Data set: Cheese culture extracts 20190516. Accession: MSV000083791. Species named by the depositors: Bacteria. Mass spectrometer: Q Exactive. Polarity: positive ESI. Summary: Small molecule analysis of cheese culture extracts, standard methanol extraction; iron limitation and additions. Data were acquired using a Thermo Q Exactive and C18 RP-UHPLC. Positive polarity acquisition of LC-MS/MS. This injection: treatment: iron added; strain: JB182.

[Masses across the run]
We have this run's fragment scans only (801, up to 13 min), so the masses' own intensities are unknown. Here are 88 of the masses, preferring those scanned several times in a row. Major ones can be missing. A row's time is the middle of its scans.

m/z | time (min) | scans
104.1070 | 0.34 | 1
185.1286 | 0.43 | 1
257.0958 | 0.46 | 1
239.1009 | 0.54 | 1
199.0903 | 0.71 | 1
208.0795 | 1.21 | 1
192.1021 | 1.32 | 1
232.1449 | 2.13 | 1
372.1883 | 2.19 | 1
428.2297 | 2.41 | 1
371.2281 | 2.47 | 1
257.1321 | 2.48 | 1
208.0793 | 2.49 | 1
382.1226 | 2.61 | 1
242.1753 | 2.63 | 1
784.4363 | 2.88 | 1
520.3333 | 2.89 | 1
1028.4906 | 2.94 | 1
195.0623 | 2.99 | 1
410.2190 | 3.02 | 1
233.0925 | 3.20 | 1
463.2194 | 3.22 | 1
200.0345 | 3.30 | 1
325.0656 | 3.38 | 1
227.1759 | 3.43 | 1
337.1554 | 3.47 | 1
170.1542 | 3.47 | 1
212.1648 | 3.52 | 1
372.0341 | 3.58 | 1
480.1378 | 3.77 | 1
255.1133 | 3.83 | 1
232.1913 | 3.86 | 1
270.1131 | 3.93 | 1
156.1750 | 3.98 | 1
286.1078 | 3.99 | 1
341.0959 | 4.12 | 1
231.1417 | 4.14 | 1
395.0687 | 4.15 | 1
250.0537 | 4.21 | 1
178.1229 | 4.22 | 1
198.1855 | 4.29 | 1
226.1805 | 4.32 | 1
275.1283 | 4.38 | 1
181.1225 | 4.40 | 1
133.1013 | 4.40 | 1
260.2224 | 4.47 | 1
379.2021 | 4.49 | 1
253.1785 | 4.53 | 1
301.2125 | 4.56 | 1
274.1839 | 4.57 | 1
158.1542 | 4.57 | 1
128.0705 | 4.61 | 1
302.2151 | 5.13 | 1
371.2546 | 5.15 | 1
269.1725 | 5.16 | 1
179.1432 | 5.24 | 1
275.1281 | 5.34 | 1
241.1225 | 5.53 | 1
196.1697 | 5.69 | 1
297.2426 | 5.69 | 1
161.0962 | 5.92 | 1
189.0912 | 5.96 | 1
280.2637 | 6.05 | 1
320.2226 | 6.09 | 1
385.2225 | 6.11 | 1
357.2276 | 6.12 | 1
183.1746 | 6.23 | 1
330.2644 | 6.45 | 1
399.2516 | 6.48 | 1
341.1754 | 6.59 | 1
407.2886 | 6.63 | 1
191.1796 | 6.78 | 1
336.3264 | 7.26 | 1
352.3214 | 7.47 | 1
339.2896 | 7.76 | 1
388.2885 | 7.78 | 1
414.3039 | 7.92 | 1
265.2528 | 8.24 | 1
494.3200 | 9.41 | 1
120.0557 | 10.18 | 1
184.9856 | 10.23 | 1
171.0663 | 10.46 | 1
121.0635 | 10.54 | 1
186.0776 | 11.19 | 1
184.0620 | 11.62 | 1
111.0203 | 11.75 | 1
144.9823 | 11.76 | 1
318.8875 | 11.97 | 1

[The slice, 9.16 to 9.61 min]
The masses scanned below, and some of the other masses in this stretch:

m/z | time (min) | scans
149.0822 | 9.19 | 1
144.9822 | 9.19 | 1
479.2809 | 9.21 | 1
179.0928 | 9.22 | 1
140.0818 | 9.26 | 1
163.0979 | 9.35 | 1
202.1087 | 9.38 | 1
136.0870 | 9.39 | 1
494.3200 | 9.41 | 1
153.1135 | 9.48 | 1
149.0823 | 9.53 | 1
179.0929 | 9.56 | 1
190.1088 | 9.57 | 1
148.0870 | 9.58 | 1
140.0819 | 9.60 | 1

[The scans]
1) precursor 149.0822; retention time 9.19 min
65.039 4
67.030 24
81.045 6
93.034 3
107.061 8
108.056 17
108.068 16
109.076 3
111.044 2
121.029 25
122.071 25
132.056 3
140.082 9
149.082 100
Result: Composition C7H9N4+; not identified further. Estimated probability 1.00.
Annotated peaks:
  65.039 = C5H5+ loss of C2H4N4
  67.030 = C3H3N2+ loss of C4H6N2
  81.045 = C4H5N2+ loss of C3H4N2
  107.061 = C6H7N2+ loss of CH2N2
  108.056 = C5H6N3+ loss of C2H3N
  108.068 = C6H8N2+•
  109.076 = C6H9N2+ loss of CN2
  122.071 = C6H8N3+ loss of HCN
  132.056 = C7H6N3+ loss of NH3
  149.082 = precursor

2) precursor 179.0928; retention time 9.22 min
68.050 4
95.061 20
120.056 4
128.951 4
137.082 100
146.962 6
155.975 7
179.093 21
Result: Composition C8H11N4O+; not identified further. Estimated probability 0.99.
Annotated peaks:
  68.050 = C4H6N+
  95.061 = C5H7N2+ loss of C3H4N2O
  120.056 = C6H6N3+ loss of C2H5NO
  137.082 = C6H9N4+ loss of C2H2O
  179.093 = precursor

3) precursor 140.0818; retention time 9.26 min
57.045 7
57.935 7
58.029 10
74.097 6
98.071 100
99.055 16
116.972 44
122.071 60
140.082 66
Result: Ion C6H10N3O+, likely [M+H]+ of C6H9N3O; structure open. Estimated probability 0.98.
Annotated peaks:
  57.045 = C2H5N2+ loss of C4H5NO
  58.029 = C2H4NO+ loss of C4H6N2
  98.071 = C4H8N3+ loss of C2H2O
  99.055 = C4H7N2O+ loss of C2H3N
  122.071 = C6H8N3+ loss of H2O
  140.082 = precursor
Chance of each structure:
  6% N-(1-methylpyrazol-4-yl)acetamide, CC(=O)Nc1cnn(C)c1 as [M+H]+
  4% N-(3-methyl-1H-imidazol-3-ium-5-yl)acetamide, CC(=O)Nc1c[n+](C)c[nH]1 as [M+H]+
  90% none of these

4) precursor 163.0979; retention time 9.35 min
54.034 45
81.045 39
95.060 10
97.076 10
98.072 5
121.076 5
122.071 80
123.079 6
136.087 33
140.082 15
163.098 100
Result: Composition C8H11N4+; not identified further. Estimated probability 1.00.
Annotated peaks:
  54.034 = C3H4N+
  81.045 = C4H5N2+ loss of C4H6N2
  95.060 = C5H7N2+ loss of C3H4N2
  97.076 = C5H9N2+ loss of C3H2N2
  98.072 = C4H8N3+ loss of C4H3N
  121.076 = C7H9N2+ loss of CH2N2
  122.071 = C6H8N3+ loss of C2H3N
  136.087 = C7H10N3+ loss of HCN
  163.098 = precursor

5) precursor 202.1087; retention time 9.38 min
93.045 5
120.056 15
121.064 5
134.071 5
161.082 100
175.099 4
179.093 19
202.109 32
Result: Composition C10H12N5+; not identified further. Estimated probability 1.00.
Annotated peaks:
  93.045 = C5H5N2+
  120.056 = C6H6N3+ loss of C4H6N2
  134.071 = C7H8N3+ loss of C3H4N2
  161.082 = C8H9N4+ loss of C2H3N
  175.099 = C9H11N4+ loss of HCN
  202.109 = precursor

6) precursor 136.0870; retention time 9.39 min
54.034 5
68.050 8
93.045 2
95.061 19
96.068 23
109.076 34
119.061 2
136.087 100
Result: Composition C7H10N3+; not identified further. Estimated probability 1.00.
Annotated peaks:
  54.034 = C3H4N+ loss of C4H6N2
  68.050 = C4H6N+ loss of C3H4N2
  93.045 = C5H5N2+ loss of C2H5N
  95.061 = C5H7N2+ loss of C2H3N
  109.076 = C6H9N2+ loss of HCN
  119.061 = C7H7N2+ loss of NH3
  136.087 = precursor

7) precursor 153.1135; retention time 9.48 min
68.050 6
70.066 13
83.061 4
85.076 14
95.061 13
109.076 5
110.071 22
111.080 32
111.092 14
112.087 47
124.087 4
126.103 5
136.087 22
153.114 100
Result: Composition C7H13N4+; not identified further. Estimated probability 1.00.
Annotated peaks:
  68.050 = C4H6N+ loss of C3H7N3
  70.066 = C4H8N+ loss of C3H5N3
  83.061 = C4H7N2+ loss of C3H6N2
  85.076 = C4H9N2+ loss of C3H4N2
  95.061 = C5H7N2+ loss of C2H6N2
  109.076 = C6H9N2+ loss of CH4N2
  110.071 = C5H8N3+ loss of C2H5N
  111.092 = C6H11N2+ loss of CH2N2
  112.087 = C5H10N3+ loss of C2H3N
  124.087 = C6H10N3+ loss of CH3N
  126.103 = C6H12N3+ loss of HCN
  136.087 = C7H10N3+ loss of NH3
  153.114 = precursor

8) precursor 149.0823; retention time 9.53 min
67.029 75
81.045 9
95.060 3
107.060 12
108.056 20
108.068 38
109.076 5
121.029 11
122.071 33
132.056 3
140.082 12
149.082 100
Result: Composition C7H9N4+; not identified further. Estimated probability 1.00.
Annotated peaks:
  67.029 = C3H3N2+ loss of C4H6N2
  81.045 = C4H5N2+ loss of C3H4N2
  95.060 = C5H7N2+ loss of C2H2N2
  107.060 = C6H7N2+ loss of CH2N2
  108.056 = C5H6N3+ loss of C2H3N
  108.068 = C6H8N2+•
  109.076 = C6H9N2+ loss of CN2
  122.071 = C6H8N3+ loss of HCN
  132.056 = C7H6N3+ loss of NH3
  149.082 = precursor

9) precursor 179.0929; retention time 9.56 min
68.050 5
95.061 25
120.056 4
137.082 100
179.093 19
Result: Composition C8H11N4O+; not identified further. Estimated probability 1.00.
Annotated peaks:
  68.050 = C4H6N+
  95.061 = C5H7N2+ loss of C3H4N2O
  120.056 = C6H6N3+ loss of C2H5NO
  137.082 = C6H9N4+ loss of C2H2O
  179.093 = precursor

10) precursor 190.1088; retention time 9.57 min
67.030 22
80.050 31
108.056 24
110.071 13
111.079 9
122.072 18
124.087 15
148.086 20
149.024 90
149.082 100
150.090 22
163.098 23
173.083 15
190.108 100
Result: Composition C9H12N5+; not identified further. Estimated probability 0.93.
Annotated peaks:
  67.030 = C3H3N2+
  80.050 = C5H6N+
  108.056 = C5H6N3+ loss of C4H6N2
  110.071 = C5H8N3+ loss of C4H4N2
  122.072 = C6H8N3+ loss of C3H4N2
  124.087 = C6H10N3+ loss of C3H2N2
  148.086 = C8H10N3+ loss of CH2N2
  149.082 = C7H9N4+ loss of C2H3N
  150.090 = C7H10N4+•
  163.098 = C8H11N4+ loss of HCN
  173.083 = C9H9N4+ loss of NH3
  190.108 = precursor

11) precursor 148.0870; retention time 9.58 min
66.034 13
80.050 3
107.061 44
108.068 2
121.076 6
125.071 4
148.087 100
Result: Composition C8H10N3+; not identified further. Estimated probability 1.00.
Annotated peaks:
  66.034 = C4H4N+ loss of C4H6N2
  80.050 = C5H6N+ loss of C3H4N2
  107.061 = C6H7N2+ loss of C2H3N
  121.076 = C7H9N2+ loss of HCN
  148.087 = precursor

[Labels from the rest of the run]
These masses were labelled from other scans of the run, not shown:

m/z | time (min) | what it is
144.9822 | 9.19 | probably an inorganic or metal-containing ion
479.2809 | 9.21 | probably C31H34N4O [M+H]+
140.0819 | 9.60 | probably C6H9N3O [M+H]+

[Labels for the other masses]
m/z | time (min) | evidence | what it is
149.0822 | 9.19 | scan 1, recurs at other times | C7H9N4+ (perhaps background, or a peak's tail)
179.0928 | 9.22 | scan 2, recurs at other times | C8H11N4O+ (perhaps background, or a peak's tail)
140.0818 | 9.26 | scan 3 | probably C6H9N3O [M+H]+
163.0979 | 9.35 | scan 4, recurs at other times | C8H11N4+ (perhaps background, or a peak's tail)
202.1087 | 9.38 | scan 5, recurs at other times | C10H12N5+ (perhaps background, or a peak's tail)
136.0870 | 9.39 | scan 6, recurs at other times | C7H10N3+ (perhaps background, or a peak's tail)
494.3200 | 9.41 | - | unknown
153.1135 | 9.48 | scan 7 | C7H13N4+
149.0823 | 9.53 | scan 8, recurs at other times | C7H9N4+ (perhaps background, or a peak's tail)
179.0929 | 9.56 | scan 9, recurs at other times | C8H11N4O+ (perhaps background, or a peak's tail)
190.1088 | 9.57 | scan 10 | C9H12N5+
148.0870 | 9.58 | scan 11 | C8H10N3+